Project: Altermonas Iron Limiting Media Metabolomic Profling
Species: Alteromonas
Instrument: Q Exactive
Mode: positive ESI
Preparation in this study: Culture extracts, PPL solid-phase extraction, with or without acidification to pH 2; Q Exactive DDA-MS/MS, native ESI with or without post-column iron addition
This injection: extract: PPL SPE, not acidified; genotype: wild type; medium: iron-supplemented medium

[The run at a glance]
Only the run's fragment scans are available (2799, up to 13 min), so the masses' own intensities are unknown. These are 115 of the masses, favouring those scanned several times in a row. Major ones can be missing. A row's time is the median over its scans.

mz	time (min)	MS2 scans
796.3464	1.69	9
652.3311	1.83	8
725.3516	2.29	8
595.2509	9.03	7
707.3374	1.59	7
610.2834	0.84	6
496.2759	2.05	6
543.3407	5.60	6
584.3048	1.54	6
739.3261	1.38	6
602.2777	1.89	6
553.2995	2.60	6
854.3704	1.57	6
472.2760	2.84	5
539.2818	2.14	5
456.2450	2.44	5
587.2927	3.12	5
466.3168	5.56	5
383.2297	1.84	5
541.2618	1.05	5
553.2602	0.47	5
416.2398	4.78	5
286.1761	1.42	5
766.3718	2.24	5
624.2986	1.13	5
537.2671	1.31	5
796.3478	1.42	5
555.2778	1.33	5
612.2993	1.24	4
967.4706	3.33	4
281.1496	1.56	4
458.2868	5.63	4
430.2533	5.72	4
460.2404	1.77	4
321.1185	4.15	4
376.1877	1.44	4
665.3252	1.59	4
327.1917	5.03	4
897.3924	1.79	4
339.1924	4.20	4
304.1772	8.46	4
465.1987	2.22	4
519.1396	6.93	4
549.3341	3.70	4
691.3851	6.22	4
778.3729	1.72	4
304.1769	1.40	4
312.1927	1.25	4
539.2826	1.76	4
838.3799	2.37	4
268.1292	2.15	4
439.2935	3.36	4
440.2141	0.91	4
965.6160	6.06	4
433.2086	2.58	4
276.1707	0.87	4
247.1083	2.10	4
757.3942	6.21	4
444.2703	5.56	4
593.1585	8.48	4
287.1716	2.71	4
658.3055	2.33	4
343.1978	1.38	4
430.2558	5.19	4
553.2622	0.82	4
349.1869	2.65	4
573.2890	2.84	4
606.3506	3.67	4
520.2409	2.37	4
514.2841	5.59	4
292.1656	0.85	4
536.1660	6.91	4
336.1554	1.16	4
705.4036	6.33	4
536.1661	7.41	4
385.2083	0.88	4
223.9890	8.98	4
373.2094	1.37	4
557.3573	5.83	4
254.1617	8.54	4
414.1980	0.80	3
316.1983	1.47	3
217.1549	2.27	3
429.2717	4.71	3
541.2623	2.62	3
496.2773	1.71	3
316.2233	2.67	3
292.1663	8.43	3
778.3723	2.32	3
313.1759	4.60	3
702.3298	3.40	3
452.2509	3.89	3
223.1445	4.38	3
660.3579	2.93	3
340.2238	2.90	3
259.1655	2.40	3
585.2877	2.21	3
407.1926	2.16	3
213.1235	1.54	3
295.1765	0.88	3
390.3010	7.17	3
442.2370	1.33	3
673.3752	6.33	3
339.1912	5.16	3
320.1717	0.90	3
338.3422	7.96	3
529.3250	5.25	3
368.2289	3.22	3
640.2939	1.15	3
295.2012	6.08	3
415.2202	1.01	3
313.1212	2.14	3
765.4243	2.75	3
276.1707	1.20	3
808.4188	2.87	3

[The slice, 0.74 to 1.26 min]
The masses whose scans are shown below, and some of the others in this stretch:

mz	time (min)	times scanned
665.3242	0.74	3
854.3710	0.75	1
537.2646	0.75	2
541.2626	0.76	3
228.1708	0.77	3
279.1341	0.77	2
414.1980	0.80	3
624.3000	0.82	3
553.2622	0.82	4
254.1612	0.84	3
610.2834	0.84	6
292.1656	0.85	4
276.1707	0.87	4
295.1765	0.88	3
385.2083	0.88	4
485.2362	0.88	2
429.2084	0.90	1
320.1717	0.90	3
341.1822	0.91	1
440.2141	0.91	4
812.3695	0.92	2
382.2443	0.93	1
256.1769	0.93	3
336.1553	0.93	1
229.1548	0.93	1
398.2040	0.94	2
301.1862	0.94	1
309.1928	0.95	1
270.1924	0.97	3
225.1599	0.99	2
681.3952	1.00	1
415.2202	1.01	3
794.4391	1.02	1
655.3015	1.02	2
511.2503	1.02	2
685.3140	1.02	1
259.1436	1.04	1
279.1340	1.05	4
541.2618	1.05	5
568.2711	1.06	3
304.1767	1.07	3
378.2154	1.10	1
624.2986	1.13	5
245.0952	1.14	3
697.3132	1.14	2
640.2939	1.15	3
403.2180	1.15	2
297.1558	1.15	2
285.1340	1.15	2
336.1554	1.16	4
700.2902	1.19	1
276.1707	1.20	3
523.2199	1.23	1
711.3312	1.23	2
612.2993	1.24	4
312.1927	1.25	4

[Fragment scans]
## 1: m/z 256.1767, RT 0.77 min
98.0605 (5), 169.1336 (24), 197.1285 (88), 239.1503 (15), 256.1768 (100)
Composition C11H22N5O2+; not identified further. Estimated probability 1.00. Class: Carboxylic acids and derivatives.
Annotated peaks:
- 256.1768 C11H22N5O2+ (precursor)
- 239.1503 C11H19N4O2+ (loss of NH3)
- 197.1285 C10H17N2O2+ (loss of CH5N3)
- 169.1336 C9H17N2O+ (loss of C2H5N3O)
- 98.0605 C5H8NO+ (loss of C6H14N4O)

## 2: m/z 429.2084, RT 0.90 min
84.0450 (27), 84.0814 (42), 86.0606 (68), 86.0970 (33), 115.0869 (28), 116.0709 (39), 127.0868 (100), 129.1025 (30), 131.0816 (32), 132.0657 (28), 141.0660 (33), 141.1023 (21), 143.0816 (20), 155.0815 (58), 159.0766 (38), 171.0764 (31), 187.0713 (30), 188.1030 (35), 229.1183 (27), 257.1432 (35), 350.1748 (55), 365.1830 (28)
By mass alone: 171.0764 C7H11N2O3+, 159.0766 C6H11N2O3+, 143.0816 C6H11N2O2+, 141.0660 C6H9N2O2+, 132.0657 C5H10NO3+, 131.0816 C5H11N2O2+, 129.1025 C6H13N2O+, 127.0868 C6H11N2O+, 116.0709 C5H10NO2+, 115.0869 C5H11N2O+, 86.0970 C5H12N+, 86.0606 C4H8NO+, 84.0814 C5H10N+, 84.0450 C4H6NO+. Commonly read as 86.0970 (leucine or isoleucine immonium), 84.0814 (lysine or pipecolate immonium), 84.0450 (glutamate or glutamine fragment), though other structures fit.

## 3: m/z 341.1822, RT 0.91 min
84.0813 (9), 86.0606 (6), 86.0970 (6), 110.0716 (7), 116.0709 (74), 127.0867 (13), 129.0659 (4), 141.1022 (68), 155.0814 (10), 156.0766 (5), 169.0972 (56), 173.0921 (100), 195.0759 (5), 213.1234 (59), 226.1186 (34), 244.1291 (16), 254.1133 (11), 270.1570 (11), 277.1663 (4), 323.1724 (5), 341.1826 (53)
Composition C15H25N4O5+; not identified further. Estimated probability 0.99. Class: Polypeptides. May be an in-source fragment.
Annotated peaks:
- 341.1826 C15H25N4O5+ (precursor)
- 323.1724 C15H23N4O4+ (loss of H2O)
- 277.1663 C14H21N4O2+ (loss of CH2O2 + H2O)
- 270.1570 C13H22N2O4+•
- 254.1133 C11H16N3O4+ (loss of C4H9NO)
- 244.1291 C10H18N3O4+ (loss of C5H7NO)
- 226.1186 C10H16N3O3+ (loss of C5H9NO2)
- 213.1234 C10H17N2O3+ (loss of C5H8N2O2)
- 195.0759 C9H11N2O3+ (loss of C6H14N2O2)
- 173.0921 C7H13N2O3+ (loss of C8H12N2O2)
- 169.0972 C8H13N2O2+ (loss of C7H12N2O3)
- 156.0766 C6H10N3O2+ (loss of C9H15NO3)
- 155.0814 C7H11N2O2+ (loss of C8H14N2O3)
- 141.1022 C7H13N2O+
- 129.0659 C5H9N2O2+
- 127.0867 C6H11N2O+
- 116.0709 C5H10NO2+
- 110.0716 C5H8N3+
- 86.0970 C5H12N+
- 86.0606 C4H8NO+
- 84.0813 C5H10N+

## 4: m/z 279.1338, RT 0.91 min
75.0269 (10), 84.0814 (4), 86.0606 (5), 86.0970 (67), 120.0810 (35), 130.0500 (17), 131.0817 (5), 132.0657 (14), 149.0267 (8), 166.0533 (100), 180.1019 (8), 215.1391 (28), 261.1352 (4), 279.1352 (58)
Likely formula C14H18N2O4 ([M+H]+, ion C14H19N2O4+). Estimated probability 0.82. Class: Carboxylic acids and derivatives. This scan alone may not settle the call.
Annotated peaks:
- 279.1352 C14H19N2O4+ (precursor)
- 180.1019 C10H14NO2+ (loss of C4H5NO2)
- 166.0533 C11H6N2+•
- 132.0657 C5H10NO3+ (loss of C9H9NO)
- 131.0817 C5H11N2O2+ (loss of C9H8O2)
- 130.0500 C5H8NO3+ (loss of C9H11NO)
- 120.0810 C8H10N+ (loss of C6H9NO4)
- 86.0970 C5H12N+ (loss of C9H7NO4)
- 86.0606 C4H8NO+ (loss of C10H11NO3)
- 84.0814 C5H10N+ (loss of C9H9NO4)
Chance of each structure for C14H18N2O4 [M+H]+:
- 0.30 tyrosyl-proline, NC(Cc1ccc(O)cc1)C(=O)N1CCCC1C(=O)O
- 0.70 other

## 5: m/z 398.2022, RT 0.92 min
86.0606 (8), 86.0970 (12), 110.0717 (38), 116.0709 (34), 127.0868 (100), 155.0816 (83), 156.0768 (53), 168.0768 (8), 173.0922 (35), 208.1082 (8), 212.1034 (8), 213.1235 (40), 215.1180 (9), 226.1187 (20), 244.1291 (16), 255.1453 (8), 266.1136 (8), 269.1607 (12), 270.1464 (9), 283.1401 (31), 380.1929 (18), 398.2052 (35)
Likely formula C17H27N5O6 ([M+H]+, ion C17H28N5O6+). Estimated probability 0.97. Class: Polypeptides.
Annotated peaks:
- 398.2052 C17H28N5O6+ (precursor)
- 380.1929 C17H26N5O5+ (loss of H2O)
- 283.1401 C12H19N4O4+ (loss of C5H9NO2)
- 269.1607 C12H21N4O3+ (loss of C5H7NO3)
- 266.1136 C12H16N3O4+ (loss of C5H12N2O2)
- 255.1453 C11H19N4O3+ (loss of C6H9NO3)
- 244.1291 C10H18N3O4+ (loss of C7H10N2O2)
- 226.1187 C10H16N3O3+ (loss of C7H12N2O3)
- 215.1180 C13H15N2O+ (loss of C4H13N3O5)
- 213.1235 C10H17N2O3+ (loss of C7H11N3O3)
- 212.1034 C9H14N3O3+ (loss of C8H14N2O3)
- 208.1082 C10H14N3O2+ (loss of C7H14N2O4)
- 173.0922 C7H13N2O3+
- 168.0768 C7H10N3O2+
- 156.0768 C6H10N3O2+
- 155.0816 C7H11N2O2+
- 127.0868 C6H11N2O+
- 116.0709 C5H10NO2+
- 110.0717 C5H8N3+
- 86.0970 C5H12N+
- 86.0606 C4H8NO+
Chance of each structure for C17H27N5O6 [M+H]+:
- 0.43 CC(NC(=O)C1CCCN1C(=O)CN)C(=O)NCC(=O)N1CCCC1C(=O)O
- 0.57 other

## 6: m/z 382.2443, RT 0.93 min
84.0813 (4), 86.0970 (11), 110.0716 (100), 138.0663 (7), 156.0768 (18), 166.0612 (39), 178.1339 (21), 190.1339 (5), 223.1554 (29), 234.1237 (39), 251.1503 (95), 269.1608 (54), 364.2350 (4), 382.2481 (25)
Likely formula C18H31N5O4 ([M+H]+, ion C18H32N5O4+). Estimated probability 0.98. Class: Polypeptides.
Annotated peaks:
- 382.2481 C18H32N5O4+ (precursor)
- 364.2350 C18H30N5O3+ (loss of H2O)
- 269.1608 C12H21N4O3+ (loss of C6H11NO)
- 251.1503 C12H19N4O2+ (loss of C6H13NO2)
- 234.1237 C12H16N3O2+ (loss of C6H16N2O2)
- 223.1554 C11H19N4O+ (loss of C7H13NO3)
- 190.1339 C11H16N3+ (loss of C7H16N2O4)
- 178.1339 C10H16N3+
- 166.0612 C7H8N3O2+
- 156.0768 C6H10N3O2+
- 138.0663 C6H8N3O+
- 110.0716 C5H8N3+
- 86.0970 C5H12N+
- 84.0813 C5H10N+
Chance of each structure for C18H31N5O4 [M+H]+:
- 0.15 CC(C)CC(N)C(=O)NC(Cc1cnc[nH]1)C(=O)NC(CC(C)C)C(=O)O
- 0.09 CCC(C)C(NC(=O)C(Cc1cnc[nH]1)NC(=O)C(N)CC(C)C)C(=O)O
- 0.05 CCC(C)C(N)C(=O)NC(Cc1cnc[nH]1)C(=O)NC(CC(C)C)C(=O)O
- 0.04 CCC(C)C(N)C(=O)NC(Cc1cnc[nH]1)C(=O)NC(C(=O)O)C(C)CC
- 0.67 other

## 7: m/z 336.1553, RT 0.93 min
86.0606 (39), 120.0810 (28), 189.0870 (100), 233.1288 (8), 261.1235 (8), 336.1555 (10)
Likely formula C16H21N3O5 ([M+H]+, ion C16H22N3O5+). Estimated probability 1.00. Class: Carboxylic acids and derivatives.
Annotated peaks:
- 336.1555 C16H22N3O5+ (precursor)
- 261.1235 C14H17N2O3+ (loss of C2H5NO2)
- 233.1288 C13H17N2O2+ (loss of C3H5NO3)
- 189.0870 C7H13N2O4+ (loss of C9H9NO)
- 120.0810 C8H10N+
- 86.0606 C4H8NO+
Chance of each structure for C16H21N3O5 [M+H]+:
- 0.22 NC(Cc1ccccc1)C(=O)N1CC(O)CC1C(=O)NCC(=O)O (in silico)
- 0.78 other

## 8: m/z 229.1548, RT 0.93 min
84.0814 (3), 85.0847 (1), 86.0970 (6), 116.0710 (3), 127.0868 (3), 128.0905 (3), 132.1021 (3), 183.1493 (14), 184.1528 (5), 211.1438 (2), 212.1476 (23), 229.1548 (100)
Tentative composition C11H21N2O3+. Estimated probability 0.85. Class: Carboxylic acids and derivatives. May be an in-source fragment.
Annotated peaks:
- 229.1548 C11H21N2O3+ (precursor)
- 211.1438 C11H19N2O2+ (loss of H2O)
- 183.1493 C10H19N2O+ (loss of CH2O2)
- 132.1021 C6H14NO2+ (loss of C5H7NO)
- 127.0868 C6H11N2O+ (loss of C5H10O2)
- 116.0710 C5H10NO2+ (loss of C6H11NO)
- 86.0970 C5H12N+ (loss of C6H9NO3)
- 84.0814 C5H10N+ (loss of C6H11NO3)

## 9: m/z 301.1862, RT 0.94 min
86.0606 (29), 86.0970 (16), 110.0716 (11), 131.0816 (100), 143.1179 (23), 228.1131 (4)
By mass alone: 131.0816 C5H11N2O2+, 86.0970 C5H12N+, 86.0606 C4H8NO+. Commonly read as 86.0970 (leucine or isoleucine immonium), though other structures fit. Tentative formulas, best first: C13H25N4O4+ 0.15.

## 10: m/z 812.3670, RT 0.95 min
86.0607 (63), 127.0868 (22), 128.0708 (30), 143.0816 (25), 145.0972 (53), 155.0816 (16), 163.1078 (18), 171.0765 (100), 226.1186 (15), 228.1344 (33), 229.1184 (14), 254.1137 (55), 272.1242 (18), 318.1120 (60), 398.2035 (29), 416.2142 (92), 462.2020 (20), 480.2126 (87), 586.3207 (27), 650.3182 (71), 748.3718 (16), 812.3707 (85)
By mass alone: 171.0765 C7H11N2O3+, 163.1078 C6H15N2O3+, 145.0972 C6H13N2O2+, 143.0816 C6H11N2O2+, 128.0708 C6H10NO2+, 127.0868 C6H11N2O+, 86.0607 C4H8NO+.

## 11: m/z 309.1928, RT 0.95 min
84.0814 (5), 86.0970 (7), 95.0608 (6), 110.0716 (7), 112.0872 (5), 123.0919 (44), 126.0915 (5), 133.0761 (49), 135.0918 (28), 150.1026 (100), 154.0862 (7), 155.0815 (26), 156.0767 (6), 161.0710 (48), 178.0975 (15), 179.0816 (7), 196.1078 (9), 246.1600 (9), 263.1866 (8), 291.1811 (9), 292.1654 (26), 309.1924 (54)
Likely formula C15H24N4O3 ([M+H]+, ion C15H25N4O3+). Estimated probability 0.84. Class: Carboxylic acids and derivatives.
Annotated peaks:
- 309.1924 C15H25N4O3+ (precursor)
- 292.1654 C15H22N3O3+ (loss of NH3)
- 291.1811 C15H23N4O2+ (loss of H2O)
- 263.1866 C14H23N4O+ (loss of CH2O2)
- 246.1600 C14H20N3O+ (loss of CH5NO2)
- 196.1078 C9H14N3O2+ (loss of C6H11NO)
- 179.0816 C9H11N2O2+ (loss of C6H14N2O)
- 178.0975 C9H12N3O+ (loss of C6H13NO2)
- 161.0710 C9H9N2O+ (loss of C6H16N2O2)
- 156.0767 C6H10N3O2+ (loss of C9H15NO)
- 155.0815 C7H11N2O2+ (loss of C8H14N2O)
- 154.0862 C8H12NO2+ (loss of C7H13N3O)
- 150.1026 C8H12N3+ (loss of C7H13NO3)
- 135.0918 C8H11N2+ (loss of C7H14N2O3)
- 133.0761 C8H9N2+ (loss of C7H16N2O3)
- 126.0915 C7H12NO+ (loss of C8H13N3O2)
- 123.0919 C7H11N2+ (loss of C8H14N2O3)
- 112.0872 C5H10N3+ (loss of C10H15NO3)
- 110.0716 C5H8N3+ (loss of C10H17NO3)
- 95.0608 C5H7N2+
- 86.0970 C5H12N+
- 84.0814 C5H10N+

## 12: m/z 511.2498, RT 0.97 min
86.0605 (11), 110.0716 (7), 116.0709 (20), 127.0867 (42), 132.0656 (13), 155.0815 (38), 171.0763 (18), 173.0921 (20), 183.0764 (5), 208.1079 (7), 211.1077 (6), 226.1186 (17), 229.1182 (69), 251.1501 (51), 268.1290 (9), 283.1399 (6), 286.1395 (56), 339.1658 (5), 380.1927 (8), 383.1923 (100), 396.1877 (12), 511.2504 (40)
Likely formula C22H34N6O8 ([M+H]+, ion C22H35N6O8+). Estimated probability 0.96. Class: Polypeptides.
Annotated peaks:
- 511.2504 C22H35N6O8+ (precursor)
- 396.1877 C17H26N5O6+ (loss of C5H9NO2)
- 383.1923 C17H27N4O6+ (loss of C5H8N2O2)
- 380.1927 C17H26N5O5+ (loss of C5H9NO3)
- 339.1658 C15H23N4O5+ (loss of C7H12N2O3)
- 286.1395 C12H20N3O5+
- 268.1290 C12H18N3O4+
- 229.1182 C10H17N2O4+
- 226.1186 C10H16N3O3+
- 211.1077 C10H15N2O3+
- 208.1079 C10H14N3O2+
- 183.0764 C8H11N2O3+
- 173.0921 C7H13N2O3+
- 171.0763 C7H11N2O3+
- 155.0815 C7H11N2O2+
- 132.0656 C5H10NO3+
- 127.0867 C6H11N2O+
- 116.0709 C5H10NO2+
- 110.0716 C5H8N3+
- 86.0605 C4H8NO+

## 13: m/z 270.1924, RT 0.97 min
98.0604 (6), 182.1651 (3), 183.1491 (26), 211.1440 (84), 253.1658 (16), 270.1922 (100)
Likely formula C12H23N5O2 ([M+H]+, ion C12H24N5O2+). Estimated probability 0.97. Class: Carboxylic acids and derivatives.
Annotated peaks:
- 270.1922 C12H24N5O2+ (precursor)
- 253.1658 C12H21N4O2+ (loss of NH3)
- 211.1440 C11H19N2O2+ (loss of CH5N3)
- 183.1491 C10H19N2O+ (loss of C2H5N3O)
- 182.1651 C10H20N3+ (loss of C2H4N2O2)
- 98.0604 C5H8NO+ (loss of C7H16N4O)
Chance of each structure for C12H23N5O2 [M+H]+:
- 0.44 cyclo(L-Leu-Arg), CC(C)CC1NC(=O)C(CCCNC(=N)N)NC1=O
- 0.07 CCC(C)C1NC(=O)C(CCCNC(=N)N)NC1=O (in silico)
- 0.49 other

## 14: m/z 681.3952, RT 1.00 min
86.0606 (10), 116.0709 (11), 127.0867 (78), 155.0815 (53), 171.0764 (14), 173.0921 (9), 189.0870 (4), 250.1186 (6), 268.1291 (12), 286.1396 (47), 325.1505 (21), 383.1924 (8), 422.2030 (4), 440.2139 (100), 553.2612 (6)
By mass alone: 173.0921 C7H13N2O3+, 171.0764 C7H11N2O3+, 116.0709 C5H10NO2+, 86.0606 C4H8NO+.

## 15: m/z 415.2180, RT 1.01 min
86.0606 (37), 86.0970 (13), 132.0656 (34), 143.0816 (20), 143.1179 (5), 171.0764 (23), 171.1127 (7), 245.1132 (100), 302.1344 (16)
Likely formula C18H30N4O7 ([M+H]+, ion C18H31N4O7+). Estimated probability 0.95.
Annotated peaks:
- 302.1344 C12H20N3O6+ (loss of C6H11NO)
- 245.1132 C10H17N2O5+ (loss of C8H14N2O2)
- 171.1127 C8H15N2O2+
- 171.0764 C7H11N2O3+
- 143.1179 C7H15N2O+
- 143.0816 C6H11N2O2+
- 132.0656 C5H10NO3+
- 86.0970 C5H12N+
- 86.0606 C4H8NO+
Chance of each structure for C18H30N4O7 [M+H]+:
- 0.16 CCC(C)C(N)C(=O)NCC(=O)N1CC(O)CC1C(=O)N1CC(O)CC1C(=O)O (in silico)
- 0.84 other

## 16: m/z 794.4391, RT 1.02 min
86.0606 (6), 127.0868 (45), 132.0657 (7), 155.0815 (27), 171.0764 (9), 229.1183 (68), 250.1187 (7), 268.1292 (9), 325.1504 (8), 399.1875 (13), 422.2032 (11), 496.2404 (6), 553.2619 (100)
By mass alone: 171.0764 C7H11N2O3+, 132.0657 C5H10NO3+, 127.0868 C6H11N2O+, 86.0606 C4H8NO+.

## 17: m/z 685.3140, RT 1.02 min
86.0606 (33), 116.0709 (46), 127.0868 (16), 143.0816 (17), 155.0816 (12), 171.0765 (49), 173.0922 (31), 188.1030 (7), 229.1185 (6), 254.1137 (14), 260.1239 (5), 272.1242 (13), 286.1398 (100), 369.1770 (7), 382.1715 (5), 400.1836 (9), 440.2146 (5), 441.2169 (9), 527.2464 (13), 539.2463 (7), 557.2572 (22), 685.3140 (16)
Tentative composition C28H45N8O12+. This scan alone may not settle the call. Estimated probability 0.69.
Annotated peaks:
- 685.3140 C28H45N8O12+ (precursor)
- 260.1239 C10H18N3O5+
- 229.1185 C10H17N2O4+
- 188.1030 C7H14N3O3+
- 173.0922 C7H13N2O3+
- 171.0765 C7H11N2O3+
- 155.0816 C7H11N2O2+
- 143.0816 C6H11N2O2+
- 127.0868 C6H11N2O+
- 116.0709 C5H10NO2+
- 86.0606 C4H8NO+

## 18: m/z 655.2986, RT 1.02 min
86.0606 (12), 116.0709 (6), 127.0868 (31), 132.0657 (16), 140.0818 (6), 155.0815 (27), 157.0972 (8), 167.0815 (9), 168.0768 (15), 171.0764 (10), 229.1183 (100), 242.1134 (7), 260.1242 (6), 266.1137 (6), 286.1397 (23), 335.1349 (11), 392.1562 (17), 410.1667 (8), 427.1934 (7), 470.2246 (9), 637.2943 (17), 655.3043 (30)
By mass alone: 171.0764 C7H11N2O3+, 140.0818 C6H10N3O+, 132.0657 C5H10NO3+, 127.0868 C6H11N2O+, 116.0709 C5H10NO2+, 86.0606 C4H8NO+.

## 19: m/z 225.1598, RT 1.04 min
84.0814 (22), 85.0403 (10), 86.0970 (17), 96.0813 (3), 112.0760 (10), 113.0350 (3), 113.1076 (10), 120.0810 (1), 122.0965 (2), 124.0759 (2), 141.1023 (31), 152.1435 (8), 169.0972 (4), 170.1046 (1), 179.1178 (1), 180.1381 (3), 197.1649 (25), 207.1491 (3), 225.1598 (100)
Tentative composition C12H21N2O2+. May be an in-source fragment. Estimated probability 0.80.
Annotated peaks:
- 225.1598 C12H21N2O2+ (precursor)
- 207.1491 C12H19N2O+ (loss of H2O)
- 197.1649 C11H21N2O+ (loss of CO)
- 180.1381 C11H18NO+ (loss of CH3NO)
- 179.1178 C10H15N2O+ (loss of C2H6O)
- 169.0972 C8H13N2O2+ (loss of C4H8)
- 152.1435 C10H18N+ (loss of C2H3NO2)
- 141.1023 C7H13N2O+ (loss of C5H8O)
- 124.0759 C7H10NO+ (loss of C5H11NO)
- 122.0965 C8H12N+ (loss of C4H9NO2)
- 120.0810 C8H10N+ (loss of C4H11NO2)
- 113.1076 C6H13N2+ (loss of C6H8O2)
- 113.0350 C4H5N2O2+ (loss of C8H16)
- 112.0760 C6H10NO+ (loss of C6H11NO)
- 96.0813 C6H10N+ (loss of C6H11NO2)
- 86.0970 C5H12N+ (loss of C7H9NO2)
- 85.0403 C3H5N2O+ (loss of C9H16O)
- 84.0814 C5H10N+ (loss of C7H11NO2)

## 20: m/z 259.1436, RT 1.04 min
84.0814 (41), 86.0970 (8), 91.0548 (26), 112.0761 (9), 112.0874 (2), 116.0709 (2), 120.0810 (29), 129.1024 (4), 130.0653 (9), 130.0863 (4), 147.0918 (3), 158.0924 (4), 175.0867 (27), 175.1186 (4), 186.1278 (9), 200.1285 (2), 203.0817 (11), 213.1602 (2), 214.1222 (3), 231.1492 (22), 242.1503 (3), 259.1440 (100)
Likely formula C15H18N2O2 ([M+H]+, ion C15H19N2O2+). Estimated probability 0.76. Class: Carboxylic acids and derivatives.
Annotated peaks:
- 259.1440 C15H19N2O2+ (precursor)
- 231.1492 C14H19N2O+ (loss of CO)
- 214.1222 C14H16NO+ (loss of CH3NO)
- 203.0817 C11H11N2O2+ (loss of C4H8)
- 186.1278 C13H16N+ (loss of C2H3NO2)
- 175.0867 C10H11N2O+ (loss of C5H8O)
- 147.0918 C9H11N2+ (loss of C6H8O2)
- 130.0863 C6H12NO2+ (loss of C9H7N)
- 130.0653 C9H8N+ (loss of C6H11NO2)
- 129.1024 C6H13N2O+ (loss of C9H6O)
- 120.0810 C8H10N+ (loss of C7H9NO2)
- 116.0709 C5H10NO2+ (loss of C10H9N)
- 112.0761 C6H10NO+ (loss of C9H9NO)
- 91.0548 C7H7+ (loss of C8H12N2O2)
- 86.0970 C5H12N+ (loss of C10H7NO2)
- 84.0814 C5H10N+ (loss of C10H9NO2)

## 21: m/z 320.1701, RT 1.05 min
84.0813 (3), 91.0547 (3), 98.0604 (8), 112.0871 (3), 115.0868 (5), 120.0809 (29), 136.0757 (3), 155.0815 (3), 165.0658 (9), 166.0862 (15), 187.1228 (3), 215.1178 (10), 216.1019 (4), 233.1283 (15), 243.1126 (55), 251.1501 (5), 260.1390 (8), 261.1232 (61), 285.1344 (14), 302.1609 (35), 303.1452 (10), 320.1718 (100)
Tentative composition C15H22N5O3+. This scan alone may not settle the call. Estimated probability 0.71.
Annotated peaks:
- 320.1718 C15H22N5O3+ (precursor)
- 303.1452 C15H19N4O3+ (loss of NH3)
- 302.1609 C15H20N5O2+ (loss of H2O)
- 285.1344 C15H17N4O2+ (loss of H2O + NH3)
- 261.1232 C14H17N2O3+ (loss of CH5N3)
- 260.1390 C14H18N3O2+ (loss of CH4N2O)
- 251.1501 C12H19N4O2+ (loss of C3H3NO)
- 243.1126 C14H15N2O2+ (loss of CH7N3O)
- 233.1283 C13H17N2O2+ (loss of C2H5N3O)
- 216.1019 C13H14NO2+ (loss of C2H8N4O)
- 215.1178 C13H15N2O+ (loss of C2H7N3O2)
- 187.1228 C12H15N2+ (loss of C3H7N3O3)
- 166.0862 C9H12NO2+ (loss of C6H10N4O)
- 165.0658 C8H9N2O2+ (loss of C7H13N3O)
- 155.0815 C7H11N2O2+ (loss of C8H11N3O)
- 136.0757 C8H10NO+ (loss of C7H12N4O2)
- 120.0809 C8H10N+
- 115.0868 C5H11N2O+
- 112.0871 C5H10N3+
- 98.0604 C5H8NO+
- 91.0547 C7H7+
- 84.0813 C5H10N+
Chance of each structure for C15H21N5O3 [M+H]+:
- 0.44 N=C(N)NCCCC1NC(=O)C(Cc2ccc(O)cc2)NC1=O
- 0.56 other

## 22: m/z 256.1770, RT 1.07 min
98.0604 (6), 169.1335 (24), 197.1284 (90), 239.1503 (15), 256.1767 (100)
Likely formula C11H21N5O2 ([M+H]+, ion C11H22N5O2+). Estimated probability 0.97. Class: Carboxylic acids and derivatives.
Annotated peaks:
- 256.1767 C11H22N5O2+ (precursor)
- 239.1503 C11H19N4O2+ (loss of NH3)
- 197.1284 C10H17N2O2+ (loss of CH5N3)
- 169.1335 C9H17N2O+ (loss of C2H5N3O)
- 98.0604 C5H8NO+ (loss of C6H14N4O)
Chance of each structure for C11H21N5O2 [M+H]+:
- 0.18 CC(C)C1NC(=O)C(CCCNC(=N)N)NC1=O (in silico)
- 0.82 other

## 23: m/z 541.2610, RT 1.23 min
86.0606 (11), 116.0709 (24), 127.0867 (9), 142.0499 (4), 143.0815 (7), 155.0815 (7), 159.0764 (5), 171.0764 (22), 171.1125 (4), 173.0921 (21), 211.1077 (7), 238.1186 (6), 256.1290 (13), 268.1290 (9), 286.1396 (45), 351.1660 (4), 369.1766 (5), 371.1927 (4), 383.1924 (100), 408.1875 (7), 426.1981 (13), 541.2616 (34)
Likely formula C23H36N6O9 ([M+H]+, ion C23H37N6O9+). Estimated probability 0.95. Class: Polypeptides.
Annotated peaks:
- 541.2616 C23H37N6O9+ (precursor)
- 426.1981 C18H28N5O7+ (loss of C5H9NO2)
- 408.1875 C18H26N5O6+ (loss of C5H11NO3)
- 383.1924 C17H27N4O6+ (loss of C6H10N2O3)
- 371.1927 C16H27N4O6+ (loss of C7H10N2O3)
- 369.1766 C16H25N4O6+ (loss of C7H12N2O3)
- 286.1396 C12H20N3O5+
- 268.1290 C12H18N3O4+
- 256.1290 C11H18N3O4+
- 238.1186 C11H16N3O3+
- 211.1077 C10H15N2O3+
- 173.0921 C7H13N2O3+
- 171.1125 C8H15N2O2+
- 171.0764 C7H11N2O3+
- 159.0764 C6H11N2O3+
- 155.0815 C7H11N2O2+
- 143.0815 C6H11N2O2+
- 142.0499 C6H8NO3+
- 127.0867 C6H11N2O+
- 116.0709 C5H10NO2+
- 86.0606 C4H8NO+

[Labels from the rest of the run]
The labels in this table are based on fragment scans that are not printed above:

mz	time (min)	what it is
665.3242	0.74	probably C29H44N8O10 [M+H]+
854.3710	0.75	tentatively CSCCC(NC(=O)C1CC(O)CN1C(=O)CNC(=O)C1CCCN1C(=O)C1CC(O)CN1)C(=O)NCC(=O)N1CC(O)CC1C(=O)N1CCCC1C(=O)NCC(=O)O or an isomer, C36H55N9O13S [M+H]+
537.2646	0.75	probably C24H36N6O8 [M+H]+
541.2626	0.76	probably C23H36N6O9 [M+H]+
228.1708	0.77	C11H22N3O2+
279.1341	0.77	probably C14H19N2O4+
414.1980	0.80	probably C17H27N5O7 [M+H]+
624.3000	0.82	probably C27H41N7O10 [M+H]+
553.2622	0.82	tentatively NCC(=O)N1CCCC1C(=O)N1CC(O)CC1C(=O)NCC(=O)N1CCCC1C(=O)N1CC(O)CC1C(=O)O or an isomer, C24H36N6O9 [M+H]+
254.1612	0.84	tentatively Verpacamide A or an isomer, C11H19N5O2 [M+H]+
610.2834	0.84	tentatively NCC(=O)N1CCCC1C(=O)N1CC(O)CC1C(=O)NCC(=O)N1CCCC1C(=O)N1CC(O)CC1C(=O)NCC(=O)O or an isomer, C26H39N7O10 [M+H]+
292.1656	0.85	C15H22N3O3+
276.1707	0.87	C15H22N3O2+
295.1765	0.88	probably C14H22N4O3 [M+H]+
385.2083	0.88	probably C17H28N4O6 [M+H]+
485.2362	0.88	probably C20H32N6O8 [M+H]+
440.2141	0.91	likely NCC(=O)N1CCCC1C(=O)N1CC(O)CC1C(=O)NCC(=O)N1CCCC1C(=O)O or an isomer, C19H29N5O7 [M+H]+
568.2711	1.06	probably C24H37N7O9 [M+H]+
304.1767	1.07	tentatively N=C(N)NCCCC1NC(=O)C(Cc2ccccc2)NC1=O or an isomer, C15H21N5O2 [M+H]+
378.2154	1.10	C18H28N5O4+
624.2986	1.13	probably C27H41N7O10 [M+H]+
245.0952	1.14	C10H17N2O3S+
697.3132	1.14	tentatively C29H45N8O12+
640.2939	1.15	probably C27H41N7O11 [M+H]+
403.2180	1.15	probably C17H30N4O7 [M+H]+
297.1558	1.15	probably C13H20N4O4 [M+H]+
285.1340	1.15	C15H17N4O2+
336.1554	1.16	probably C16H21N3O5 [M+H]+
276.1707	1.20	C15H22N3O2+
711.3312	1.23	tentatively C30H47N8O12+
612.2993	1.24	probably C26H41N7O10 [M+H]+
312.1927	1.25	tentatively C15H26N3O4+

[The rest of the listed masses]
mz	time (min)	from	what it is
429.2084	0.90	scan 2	unassigned
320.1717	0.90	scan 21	tentatively C15H22N5O3+
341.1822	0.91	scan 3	C15H25N4O5+
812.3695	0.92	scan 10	unassigned
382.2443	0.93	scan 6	probably C18H31N5O4 [M+H]+
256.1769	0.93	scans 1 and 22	probably C11H21N5O2 [M+H]+
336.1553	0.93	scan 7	probably C16H21N3O5 [M+H]+
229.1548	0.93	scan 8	tentatively C11H21N2O3+
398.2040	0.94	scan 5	probably C17H27N5O6 [M+H]+
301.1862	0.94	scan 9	unassigned
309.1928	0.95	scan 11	probably C15H24N4O3 [M+H]+
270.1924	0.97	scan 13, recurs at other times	probably C12H23N5O2 [M+H]+ (perhaps background, or a peak's tail)
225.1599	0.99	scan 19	tentatively C12H21N2O2+
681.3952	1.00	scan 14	unassigned
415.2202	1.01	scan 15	probably C18H30N4O7 [M+H]+
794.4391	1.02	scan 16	unassigned
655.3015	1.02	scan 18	unassigned
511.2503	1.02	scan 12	probably C22H34N6O8 [M+H]+
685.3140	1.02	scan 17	tentatively C28H45N8O12+
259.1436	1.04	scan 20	probably C15H18N2O2 [M+H]+
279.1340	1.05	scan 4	probably C14H18N2O4 [M+H]+
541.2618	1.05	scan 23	probably C23H36N6O9 [M+H]+
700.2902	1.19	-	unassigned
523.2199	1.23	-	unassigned